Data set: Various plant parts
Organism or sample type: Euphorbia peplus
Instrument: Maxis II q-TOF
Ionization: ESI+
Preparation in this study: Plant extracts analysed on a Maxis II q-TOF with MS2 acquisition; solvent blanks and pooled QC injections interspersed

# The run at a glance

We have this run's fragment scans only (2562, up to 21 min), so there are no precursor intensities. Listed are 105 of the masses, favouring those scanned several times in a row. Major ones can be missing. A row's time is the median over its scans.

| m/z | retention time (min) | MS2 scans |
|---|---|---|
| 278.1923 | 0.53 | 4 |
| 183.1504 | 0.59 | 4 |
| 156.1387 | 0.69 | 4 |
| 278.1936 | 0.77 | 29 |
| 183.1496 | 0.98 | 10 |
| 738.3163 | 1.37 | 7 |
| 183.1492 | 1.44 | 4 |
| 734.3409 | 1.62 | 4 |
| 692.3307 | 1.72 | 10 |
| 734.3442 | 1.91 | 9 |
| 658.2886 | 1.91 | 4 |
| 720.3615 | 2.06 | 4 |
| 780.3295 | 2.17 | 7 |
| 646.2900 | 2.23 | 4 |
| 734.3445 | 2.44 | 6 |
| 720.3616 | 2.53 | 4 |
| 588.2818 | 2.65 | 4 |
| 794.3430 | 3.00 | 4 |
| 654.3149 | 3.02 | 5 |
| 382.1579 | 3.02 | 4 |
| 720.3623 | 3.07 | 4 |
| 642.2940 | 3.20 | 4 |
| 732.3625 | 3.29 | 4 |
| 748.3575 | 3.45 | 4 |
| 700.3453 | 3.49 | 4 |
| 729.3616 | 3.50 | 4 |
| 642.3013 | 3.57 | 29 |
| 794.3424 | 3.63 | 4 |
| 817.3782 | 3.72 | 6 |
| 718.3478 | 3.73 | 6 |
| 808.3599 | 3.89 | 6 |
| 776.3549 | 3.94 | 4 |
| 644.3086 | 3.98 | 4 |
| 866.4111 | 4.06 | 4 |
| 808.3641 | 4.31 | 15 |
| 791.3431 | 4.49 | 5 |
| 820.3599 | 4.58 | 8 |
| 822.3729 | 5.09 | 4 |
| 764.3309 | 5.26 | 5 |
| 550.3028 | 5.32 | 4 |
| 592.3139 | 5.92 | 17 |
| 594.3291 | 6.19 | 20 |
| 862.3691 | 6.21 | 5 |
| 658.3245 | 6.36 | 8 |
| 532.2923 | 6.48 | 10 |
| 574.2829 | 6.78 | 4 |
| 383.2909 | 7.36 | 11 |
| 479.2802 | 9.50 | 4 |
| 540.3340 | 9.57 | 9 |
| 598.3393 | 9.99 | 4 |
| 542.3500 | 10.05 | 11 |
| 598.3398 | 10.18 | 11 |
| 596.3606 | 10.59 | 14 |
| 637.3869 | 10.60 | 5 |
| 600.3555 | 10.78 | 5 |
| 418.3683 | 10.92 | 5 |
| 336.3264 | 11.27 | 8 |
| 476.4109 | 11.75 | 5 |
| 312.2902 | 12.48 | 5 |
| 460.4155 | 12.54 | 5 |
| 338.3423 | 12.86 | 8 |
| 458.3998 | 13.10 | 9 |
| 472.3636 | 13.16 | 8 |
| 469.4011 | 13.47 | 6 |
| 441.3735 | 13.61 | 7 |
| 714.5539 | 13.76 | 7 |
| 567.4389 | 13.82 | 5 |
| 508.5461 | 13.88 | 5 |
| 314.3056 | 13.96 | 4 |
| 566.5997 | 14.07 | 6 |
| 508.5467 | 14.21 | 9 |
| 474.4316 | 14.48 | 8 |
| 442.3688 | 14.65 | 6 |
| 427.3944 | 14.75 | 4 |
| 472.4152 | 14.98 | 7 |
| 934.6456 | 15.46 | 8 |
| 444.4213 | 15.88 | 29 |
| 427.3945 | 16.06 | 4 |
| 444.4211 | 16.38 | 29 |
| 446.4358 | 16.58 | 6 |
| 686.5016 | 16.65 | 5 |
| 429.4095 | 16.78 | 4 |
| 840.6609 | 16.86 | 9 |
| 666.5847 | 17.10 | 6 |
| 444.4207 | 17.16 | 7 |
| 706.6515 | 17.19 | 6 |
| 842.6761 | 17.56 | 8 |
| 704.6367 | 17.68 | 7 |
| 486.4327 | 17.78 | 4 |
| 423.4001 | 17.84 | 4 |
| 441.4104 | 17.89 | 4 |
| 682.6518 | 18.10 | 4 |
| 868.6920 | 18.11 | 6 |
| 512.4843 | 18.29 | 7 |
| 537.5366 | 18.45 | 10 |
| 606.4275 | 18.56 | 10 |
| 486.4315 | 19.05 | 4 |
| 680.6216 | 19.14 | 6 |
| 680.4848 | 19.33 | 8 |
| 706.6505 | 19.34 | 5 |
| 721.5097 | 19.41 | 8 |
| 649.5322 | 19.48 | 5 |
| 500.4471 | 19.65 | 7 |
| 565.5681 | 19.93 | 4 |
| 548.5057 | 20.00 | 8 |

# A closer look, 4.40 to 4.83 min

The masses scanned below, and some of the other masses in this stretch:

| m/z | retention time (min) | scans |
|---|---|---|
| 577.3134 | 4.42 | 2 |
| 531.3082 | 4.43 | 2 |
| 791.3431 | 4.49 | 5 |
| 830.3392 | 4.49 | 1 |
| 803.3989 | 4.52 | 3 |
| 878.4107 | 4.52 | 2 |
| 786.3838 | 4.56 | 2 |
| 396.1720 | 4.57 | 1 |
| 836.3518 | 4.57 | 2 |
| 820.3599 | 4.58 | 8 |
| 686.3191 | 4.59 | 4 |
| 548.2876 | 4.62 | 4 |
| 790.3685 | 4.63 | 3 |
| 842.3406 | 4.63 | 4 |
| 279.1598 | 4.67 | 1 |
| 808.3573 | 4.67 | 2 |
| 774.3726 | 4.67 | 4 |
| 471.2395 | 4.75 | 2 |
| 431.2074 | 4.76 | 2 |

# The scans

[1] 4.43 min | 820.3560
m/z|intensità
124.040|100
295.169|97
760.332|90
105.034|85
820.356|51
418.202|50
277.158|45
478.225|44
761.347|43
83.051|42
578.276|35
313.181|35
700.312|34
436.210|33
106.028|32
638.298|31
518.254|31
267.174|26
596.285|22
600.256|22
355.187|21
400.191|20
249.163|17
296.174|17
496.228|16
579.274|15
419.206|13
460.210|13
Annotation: Likely formula C44H53NO14 ([M+H]+, ion C44H54NO14+).
Peaks: 83.051: C5H7O+; 105.034: C7H5O+; 106.028: C6H4NO+; 124.040: C6H6NO2+; 249.163: C19H21+; 267.174: C19H23O+; 277.158: C20H21O+; 295.169: C20H23O2+; 313.181: C20H25O3+; 355.187: C22H27O4+; 436.210: C26H30NO5+; 460.210: C28H30NO5+; 496.228: C28H34NO7+; 638.298: C35H44NO10+; 700.312: C40H46NO10+; 760.332: C42H50NO12+; 761.347: C43H53O12+; 820.356: C44H54NO14+ precursor

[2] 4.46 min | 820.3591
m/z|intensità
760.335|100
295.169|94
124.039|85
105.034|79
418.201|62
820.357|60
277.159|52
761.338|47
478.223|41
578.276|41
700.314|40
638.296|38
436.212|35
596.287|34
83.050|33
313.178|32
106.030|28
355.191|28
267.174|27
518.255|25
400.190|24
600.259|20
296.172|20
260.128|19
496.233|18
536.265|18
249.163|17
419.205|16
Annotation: Likely formula C44H53NO14 ([M+H]+, ion C44H54NO14+).
Peaks: 83.050: C5H7O+; 105.034: C7H5O+; 106.030: C6H4NO+; 124.039: C6H6NO2+; 249.163: C19H21+; 260.128: C15H18NO3+; 267.174: C19H23O+; 277.159: C20H21O+; 295.169: C20H23O2+; 313.178: C20H25O3+; 355.191: C22H27O4+; 400.190: C26H26NO3+; 638.296: C35H44NO10+; 700.314: C40H46NO10+; 760.335: C42H50NO12+; 820.357: C44H54NO14+ precursor

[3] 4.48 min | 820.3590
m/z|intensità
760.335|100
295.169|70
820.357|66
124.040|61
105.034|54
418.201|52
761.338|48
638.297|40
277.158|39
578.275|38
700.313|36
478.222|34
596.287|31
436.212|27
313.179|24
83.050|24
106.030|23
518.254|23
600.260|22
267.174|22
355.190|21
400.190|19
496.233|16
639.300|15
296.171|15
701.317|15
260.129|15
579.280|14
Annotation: Likely formula C44H53NO14 ([M+H]+, ion C44H54NO14+).
Peaks: 83.050: C5H7O+; 105.034: C7H5O+; 106.030: C6H4NO+; 124.040: C6H6NO2+; 260.129: C15H18NO3+; 267.174: C19H23O+; 277.158: C20H21O+; 295.169: C20H23O2+; 313.179: C20H25O3+; 355.190: C22H27O4+; 400.190: C26H26NO3+; 638.297: C35H44NO10+; 700.313: C40H46NO10+; 760.335: C42H50NO12+; 820.357: C44H54NO14+ precursor

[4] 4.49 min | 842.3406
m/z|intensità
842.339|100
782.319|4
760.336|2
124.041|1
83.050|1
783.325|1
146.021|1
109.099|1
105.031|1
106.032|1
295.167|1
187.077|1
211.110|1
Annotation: Elutes with scan 1, and together they fit one molecule, C44H53NO14, as [M+H]+ there and [M+Na]+ here. So this ion is probably C44H53NNaO14+.
Peaks: 83.050: C5H7O+; 105.031: C5H6NaO+; 124.041: C6H6NO2+; 146.021: C6H5NNaO2+; 187.077: C12H11O2+; 842.339: C44H53NNaO14+ precursor

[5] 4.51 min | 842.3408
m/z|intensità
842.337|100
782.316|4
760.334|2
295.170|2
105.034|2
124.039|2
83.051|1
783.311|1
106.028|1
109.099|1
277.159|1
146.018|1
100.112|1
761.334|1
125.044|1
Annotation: Appears at about the same time as scan 1, and the two masses fit one molecule, C44H53NO14, as [M+H]+ there and [M+Na]+ here. That would make the ion C44H53NNaO14+.
Peaks: 100.112: C6H14N+; 105.034: C7H5O+; 124.039: C6H6NO2+; 295.170: C20H23O2+; 842.337: C44H53NNaO14+ precursor

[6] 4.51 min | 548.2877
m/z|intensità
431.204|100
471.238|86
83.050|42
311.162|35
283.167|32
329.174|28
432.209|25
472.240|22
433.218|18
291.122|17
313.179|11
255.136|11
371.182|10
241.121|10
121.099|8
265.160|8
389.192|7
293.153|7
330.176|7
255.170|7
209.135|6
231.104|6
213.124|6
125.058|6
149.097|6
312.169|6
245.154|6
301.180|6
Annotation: Likely formula C29H38O9 ([M+NH4]+, ion C29H42NO9+).
Peaks: 83.050: C5H7O+; 121.099: C9H13+; 125.058: C7H9O2+; 149.097: C10H13O+; 209.135: C9H21O5+; 213.124: C15H17O+; 241.121: C16H17O2+; 245.154: C16H21O2+; 255.136: C17H19O2+; 265.160: C19H21O+; 283.167: C19H23O2+; 291.122: C16H19O5+; 293.153: C20H21O2+; 301.180: C19H25O3+; 311.162: C20H23O3+; 313.179: C20H25O3+; 329.174: C20H25O4+; 371.182: C22H27O5+; 389.192: C22H29O6+; 431.204: C24H31O7+; 433.218: C24H33O7+; 471.238: C27H35O7+
Candidates for C29H38O9 [M+NH4]+, with the chance of each: CC=C(C)C(=O)OC1C(OC(C)=O)C(C)=CC23OC2(CC(C)C3=O)C(=O)C(C)C(OC(C)=O)C2C1C2(C)C (0.14); something else (0.86)

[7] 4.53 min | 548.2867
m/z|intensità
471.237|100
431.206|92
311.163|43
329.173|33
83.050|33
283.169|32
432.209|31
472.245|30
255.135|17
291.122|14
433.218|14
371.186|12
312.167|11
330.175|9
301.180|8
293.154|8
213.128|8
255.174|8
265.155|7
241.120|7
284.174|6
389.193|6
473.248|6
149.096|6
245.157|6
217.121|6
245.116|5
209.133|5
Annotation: Likely formula C29H38O9 ([M+NH4]+, ion C29H42NO9+).
Peaks: 83.050: C5H7O+; 149.096: C10H13O+; 209.133: C16H17+; 213.128: C15H17O+; 217.121: C14H17O2+; 241.120: C16H17O2+; 245.116: C15H17O3+; 255.135: C17H19O2+; 255.174: C18H23O+; 265.155: C19H21O+; 283.169: C19H23O2+; 291.122: C16H19O5+; 293.154: C20H21O2+; 301.180: C19H25O3+; 311.163: C20H23O3+; 329.173: C20H25O4+; 371.186: C22H27O5+; 389.193: C22H29O6+; 431.206: C24H31O7+; 433.218: C24H33O7+; 471.237: C27H35O7+
Candidates for C29H38O9 [M+NH4]+, with the chance of each: CC=C(C)C(=O)OC1C(OC(C)=O)C(C)=CC23OC2(CC(C)C3=O)C(=O)C(C)C(OC(C)=O)C2C1C2(C)C (0.14); something else (0.86)

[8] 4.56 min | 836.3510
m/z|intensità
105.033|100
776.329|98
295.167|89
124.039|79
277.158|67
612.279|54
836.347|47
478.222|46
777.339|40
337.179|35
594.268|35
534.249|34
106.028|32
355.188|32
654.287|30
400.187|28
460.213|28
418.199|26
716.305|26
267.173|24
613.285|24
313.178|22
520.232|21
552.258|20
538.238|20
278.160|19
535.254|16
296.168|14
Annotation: Likely formula C44H53NO15 ([M+H]+, ion C44H54NO15+).
Peaks: 105.033: C7H5O+; 106.028: C6H4NO+; 124.039: C6H6NO2+; 267.173: C19H23O+; 277.158: C20H21O+; 295.167: C20H23O2+; 313.178: C20H25O3+; 337.179: C22H25O3+; 355.188: C22H27O4+; 400.187: C26H26NO3+; 418.199: C26H28NO4+; 538.238: C30H36NO8+; 716.305: C40H46NO11+; 776.329: C42H50NO13+; 777.339: C43H53O13+; 836.347: C44H54NO15+ precursor

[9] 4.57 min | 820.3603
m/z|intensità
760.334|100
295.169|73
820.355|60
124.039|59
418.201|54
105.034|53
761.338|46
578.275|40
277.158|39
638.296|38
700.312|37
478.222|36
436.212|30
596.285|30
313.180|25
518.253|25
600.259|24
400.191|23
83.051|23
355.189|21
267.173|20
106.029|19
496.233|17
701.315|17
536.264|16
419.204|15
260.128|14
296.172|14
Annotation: Likely formula C44H53NO14 ([M+H]+, ion C44H54NO14+).
Peaks: 83.051: C5H7O+; 105.034: C7H5O+; 106.029: C6H4NO+; 124.039: C6H6NO2+; 260.128: C15H18NO3+; 267.173: C19H23O+; 277.158: C20H21O+; 295.169: C20H23O2+; 313.180: C20H25O3+; 355.189: C22H27O4+; 638.296: C35H44NO10+; 700.312: C40H46NO10+; 760.334: C42H50NO12+; 820.355: C44H54NO14+ precursor

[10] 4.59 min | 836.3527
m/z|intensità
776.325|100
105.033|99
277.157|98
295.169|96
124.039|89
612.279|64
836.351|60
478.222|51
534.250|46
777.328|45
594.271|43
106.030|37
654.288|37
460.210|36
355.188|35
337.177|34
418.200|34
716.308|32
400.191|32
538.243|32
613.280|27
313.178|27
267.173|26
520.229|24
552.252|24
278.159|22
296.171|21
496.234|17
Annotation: Likely formula C44H53NO15 ([M+H]+, ion C44H54NO15+).
Peaks: 105.033: C7H5O+; 106.030: C6H4NO+; 124.039: C6H6NO2+; 267.173: C19H23O+; 277.157: C20H21O+; 295.169: C20H23O2+; 313.178: C20H25O3+; 337.177: C22H25O3+; 355.188: C22H27O4+; 418.200: C26H28NO4+; 460.210: C28H30NO5+; 520.229: C30H34NO7+; 552.252: C31H38NO8+; 716.308: C40H46NO11+; 776.325: C42H50NO13+; 836.351: C44H54NO15+ precursor

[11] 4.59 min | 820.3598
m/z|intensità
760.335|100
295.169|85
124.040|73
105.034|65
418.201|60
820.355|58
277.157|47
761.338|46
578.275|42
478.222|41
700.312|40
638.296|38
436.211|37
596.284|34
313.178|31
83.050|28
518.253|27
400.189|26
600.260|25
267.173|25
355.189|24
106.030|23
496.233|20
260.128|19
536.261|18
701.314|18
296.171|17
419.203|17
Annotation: Likely formula C44H53NO14 ([M+H]+, ion C44H54NO14+).
Peaks: 83.050: C5H7O+; 105.034: C7H5O+; 106.030: C6H4NO+; 124.040: C6H6NO2+; 260.128: C15H18NO3+; 267.173: C19H23O+; 277.157: C20H21O+; 295.169: C20H23O2+; 313.178: C20H25O3+; 355.189: C22H27O4+; 400.189: C26H26NO3+; 536.261: C31H38NO7+; 638.296: C35H44NO10+; 700.312: C40H46NO10+; 760.335: C42H50NO12+; 820.355: C44H54NO14+ precursor

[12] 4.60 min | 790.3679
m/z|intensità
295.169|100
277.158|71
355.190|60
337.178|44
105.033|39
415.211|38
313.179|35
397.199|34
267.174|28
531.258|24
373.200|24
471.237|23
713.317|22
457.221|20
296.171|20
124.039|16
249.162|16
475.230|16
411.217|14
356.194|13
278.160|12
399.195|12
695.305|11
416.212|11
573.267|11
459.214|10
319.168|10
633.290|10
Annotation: Likely formula C40H52O15 ([M+NH4]+, ion C40H56NO15+).
Peaks: 105.033: C7H5O+; 249.162: C19H21+; 267.174: C19H23O+; 277.158: C20H21O+; 295.169: C20H23O2+; 313.179: C20H25O3+; 319.168: C22H23O2+; 337.178: C22H25O3+; 355.190: C22H27O4+; 373.200: C22H29O5+; 397.199: C24H29O5+; 399.195: C27H27O3+; 459.214: C29H31O5+; 475.230: C26H35O8+; 633.290: C33H45O12+; 695.305: C38H47O12+; 713.317: C38H49O13+

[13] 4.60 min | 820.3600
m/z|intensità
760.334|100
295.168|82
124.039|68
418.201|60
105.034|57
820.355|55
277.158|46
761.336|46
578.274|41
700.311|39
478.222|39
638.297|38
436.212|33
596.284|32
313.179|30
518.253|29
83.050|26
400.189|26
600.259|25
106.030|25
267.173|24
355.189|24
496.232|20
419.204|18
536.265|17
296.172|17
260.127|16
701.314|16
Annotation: Likely formula C44H53NO14 ([M+H]+, ion C44H54NO14+).
Peaks: 83.050: C5H7O+; 105.034: C7H5O+; 106.030: C6H4NO+; 124.039: C6H6NO2+; 260.127: C15H18NO3+; 267.173: C19H23O+; 277.158: C20H21O+; 295.168: C20H23O2+; 313.179: C20H25O3+; 355.189: C22H27O4+; 400.189: C26H26NO3+; 418.201: C26H28NO4+; 638.297: C35H44NO10+; 700.311: C40H46NO10+; 760.334: C42H50NO12+; 820.355: C44H54NO14+ precursor

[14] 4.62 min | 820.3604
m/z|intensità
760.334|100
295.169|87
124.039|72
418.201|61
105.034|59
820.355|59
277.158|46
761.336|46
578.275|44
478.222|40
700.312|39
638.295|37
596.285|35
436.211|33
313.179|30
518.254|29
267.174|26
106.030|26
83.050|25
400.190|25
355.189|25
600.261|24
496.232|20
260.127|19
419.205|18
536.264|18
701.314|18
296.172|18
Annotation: Likely formula C44H53NO14 ([M+H]+, ion C44H54NO14+).
Peaks: 83.050: C5H7O+; 105.034: C7H5O+; 106.030: C6H4NO+; 124.039: C6H6NO2+; 260.127: C15H18NO3+; 267.174: C19H23O+; 277.158: C20H21O+; 295.169: C20H23O2+; 313.179: C20H25O3+; 355.189: C22H27O4+; 400.190: C26H26NO3+; 418.201: C26H28NO4+; 436.211: C26H30NO5+; 700.312: C40H46NO10+; 760.334: C42H50NO12+; 820.355: C44H54NO14+ precursor

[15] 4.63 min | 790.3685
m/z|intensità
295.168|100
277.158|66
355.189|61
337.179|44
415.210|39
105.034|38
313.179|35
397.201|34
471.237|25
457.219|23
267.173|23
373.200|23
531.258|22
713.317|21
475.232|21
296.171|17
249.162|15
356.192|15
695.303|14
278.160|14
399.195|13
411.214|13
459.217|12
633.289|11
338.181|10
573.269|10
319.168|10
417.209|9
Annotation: Likely formula C40H52O15 ([M+NH4]+, ion C40H56NO15+).
Peaks: 105.034: C7H5O+; 249.162: C19H21+; 267.173: C19H23O+; 277.158: C20H21O+; 295.168: C20H23O2+; 313.179: C20H25O3+; 319.168: C22H23O2+; 337.179: C22H25O3+; 355.189: C22H27O4+; 373.200: C22H29O5+; 399.195: C27H27O3+; 415.210: C24H31O6+; 457.219: C26H33O7+; 633.289: C33H45O12+; 695.303: C38H47O12+; 713.317: C38H49O13+

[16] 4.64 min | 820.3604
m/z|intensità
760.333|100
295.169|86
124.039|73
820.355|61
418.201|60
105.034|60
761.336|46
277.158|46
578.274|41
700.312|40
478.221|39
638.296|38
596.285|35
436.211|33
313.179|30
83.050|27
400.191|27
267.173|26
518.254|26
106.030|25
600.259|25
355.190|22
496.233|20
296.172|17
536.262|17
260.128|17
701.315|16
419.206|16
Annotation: Likely formula C44H53NO14 ([M+H]+, ion C44H54NO14+).
Peaks: 83.050: C5H7O+; 105.034: C7H5O+; 106.030: C6H4NO+; 124.039: C6H6NO2+; 260.128: C15H18NO3+; 267.173: C19H23O+; 277.158: C20H21O+; 295.169: C20H23O2+; 313.179: C20H25O3+; 355.190: C22H27O4+; 536.262: C31H38NO7+; 700.312: C40H46NO10+; 760.333: C42H50NO12+; 820.355: C44H54NO14+ precursor

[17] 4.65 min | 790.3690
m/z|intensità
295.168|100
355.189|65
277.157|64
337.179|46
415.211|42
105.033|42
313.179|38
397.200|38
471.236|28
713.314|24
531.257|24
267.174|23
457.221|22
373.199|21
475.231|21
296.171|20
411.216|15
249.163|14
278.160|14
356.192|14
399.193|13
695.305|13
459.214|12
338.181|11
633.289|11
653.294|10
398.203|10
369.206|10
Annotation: Likely formula C40H52O15 ([M+NH4]+, ion C40H56NO15+).
Peaks: 105.033: C7H5O+; 249.163: C19H21+; 267.174: C19H23O+; 277.157: C20H21O+; 295.168: C20H23O2+; 313.179: C20H25O3+; 337.179: C22H25O3+; 355.189: C22H27O4+; 369.206: C23H29O4+; 373.199: C22H29O5+; 397.200: C24H29O5+; 399.193: C27H27O3+; 411.216: C25H31O5+; 459.214: C29H31O5+; 471.236: C27H35O7+; 475.231: C26H35O8+; 531.257: C29H39O9+; 633.289: C33H45O12+; 653.294: C36H45O11+; 695.305: C38H47O12+; 713.314: C38H49O13+

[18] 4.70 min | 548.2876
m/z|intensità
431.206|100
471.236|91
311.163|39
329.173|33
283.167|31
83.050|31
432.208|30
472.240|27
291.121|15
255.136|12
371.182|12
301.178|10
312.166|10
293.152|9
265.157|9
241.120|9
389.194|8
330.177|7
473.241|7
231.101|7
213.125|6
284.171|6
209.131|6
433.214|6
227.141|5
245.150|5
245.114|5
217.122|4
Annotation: Likely formula C29H38O9 ([M+NH4]+, ion C29H42NO9+).
Peaks: 83.050: C5H7O+; 209.131: C16H17+; 213.125: C15H17O+; 217.122: C14H17O2+; 227.141: C16H19O+; 231.101: C14H15O3+; 241.120: C16H17O2+; 245.114: C15H17O3+; 245.150: C16H21O2+; 255.136: C17H19O2+; 265.157: C19H21O+; 283.167: C19H23O2+; 291.121: C16H19O5+; 293.152: C20H21O2+; 301.178: C19H25O3+; 311.163: C20H23O3+; 329.173: C20H25O4+; 371.182: C22H27O5+; 389.194: C22H29O6+; 431.206: C24H31O7+; 471.236: C27H35O7+
Candidates for C29H38O9 [M+NH4]+, with the chance of each: CC=C(C)C(=O)OC1C(OC(C)=O)C(C)=CC23OC2(CC(C)C3=O)C(=O)C(C)C(OC(C)=O)C2C1C2(C)C (0.14); something else (0.86)

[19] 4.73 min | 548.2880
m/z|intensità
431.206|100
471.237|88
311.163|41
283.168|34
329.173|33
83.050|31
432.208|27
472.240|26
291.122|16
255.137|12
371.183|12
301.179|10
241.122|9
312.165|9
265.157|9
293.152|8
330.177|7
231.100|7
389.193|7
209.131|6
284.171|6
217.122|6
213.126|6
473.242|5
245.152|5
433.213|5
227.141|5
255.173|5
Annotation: Likely formula C29H38O9 ([M+NH4]+, ion C29H42NO9+).
Peaks: 83.050: C5H7O+; 209.131: C16H17+; 213.126: C15H17O+; 217.122: C14H17O2+; 227.141: C16H19O+; 231.100: C14H15O3+; 241.122: C16H17O2+; 245.152: C16H21O2+; 255.137: C17H19O2+; 255.173: C18H23O+; 265.157: C19H21O+; 283.168: C19H23O2+; 291.122: C16H19O5+; 293.152: C20H21O2+; 301.179: C19H25O3+; 311.163: C20H23O3+; 329.173: C20H25O4+; 371.183: C22H27O5+; 389.193: C22H29O6+; 431.206: C24H31O7+; 471.237: C27H35O7+
Candidates for C29H38O9 [M+NH4]+, with the chance of each: CC=C(C)C(=O)OC1C(OC(C)=O)C(C)=CC23OC2(CC(C)C3=O)C(=O)C(C)C(OC(C)=O)C2C1C2(C)C (0.14); something else (0.86)

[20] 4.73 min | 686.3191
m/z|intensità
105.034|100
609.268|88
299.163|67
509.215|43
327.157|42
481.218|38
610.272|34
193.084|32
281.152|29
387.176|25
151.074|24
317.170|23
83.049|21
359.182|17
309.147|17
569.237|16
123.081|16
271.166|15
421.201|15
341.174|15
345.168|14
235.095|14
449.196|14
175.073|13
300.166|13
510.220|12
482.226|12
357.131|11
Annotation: Candidate ion formulas, none certain: C36H48NO12+, score 0.11. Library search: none.

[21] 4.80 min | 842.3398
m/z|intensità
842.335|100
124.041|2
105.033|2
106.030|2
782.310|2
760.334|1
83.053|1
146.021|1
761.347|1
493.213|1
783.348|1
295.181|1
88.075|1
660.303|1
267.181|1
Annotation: This mass peaks at the same time as that of scan 1, and together they fit one molecule, C44H53NO14, as [M+H]+ there and [M+Na]+ here. That would make the ion C44H53NNaO14+.
Peaks: 88.075: C4H10NO+; 267.181: C12H27O6+; 761.347: C43H53O12+; 782.310: C42H49NNaO12+; 842.335: C44H53NNaO14+ precursor

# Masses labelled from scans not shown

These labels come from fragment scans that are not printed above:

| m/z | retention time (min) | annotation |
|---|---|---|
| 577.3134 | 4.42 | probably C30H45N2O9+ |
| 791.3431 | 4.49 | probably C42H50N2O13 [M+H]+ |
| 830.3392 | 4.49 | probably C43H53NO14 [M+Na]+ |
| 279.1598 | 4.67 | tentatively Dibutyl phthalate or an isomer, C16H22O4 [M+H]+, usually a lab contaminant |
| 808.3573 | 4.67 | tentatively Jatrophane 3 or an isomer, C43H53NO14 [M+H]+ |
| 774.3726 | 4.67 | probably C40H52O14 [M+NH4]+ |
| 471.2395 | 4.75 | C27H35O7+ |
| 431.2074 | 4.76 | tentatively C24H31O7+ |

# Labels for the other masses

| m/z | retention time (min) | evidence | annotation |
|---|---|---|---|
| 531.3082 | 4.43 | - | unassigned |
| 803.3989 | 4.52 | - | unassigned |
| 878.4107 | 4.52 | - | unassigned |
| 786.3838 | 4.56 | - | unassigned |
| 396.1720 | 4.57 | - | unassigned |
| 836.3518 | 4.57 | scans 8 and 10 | probably C44H53NO15 [M+H]+ |
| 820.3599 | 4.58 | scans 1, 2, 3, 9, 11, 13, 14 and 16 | probably C44H53NO14 [M+H]+ |
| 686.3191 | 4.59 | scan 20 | unassigned |
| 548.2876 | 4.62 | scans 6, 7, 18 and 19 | probably C29H38O9 [M+NH4]+ |
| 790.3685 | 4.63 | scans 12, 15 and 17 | probably C40H52O15 [M+NH4]+ |
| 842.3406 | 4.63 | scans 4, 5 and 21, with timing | probably [M+Na]+ of the molecule that gives 820.3599 (C44H53NO14) |

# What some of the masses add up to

- At 4.58 min, 2 masses probably come from one molecule, C44H53NO14: 820.3599 [M+H]+ and 842.3406 [M+Na]+.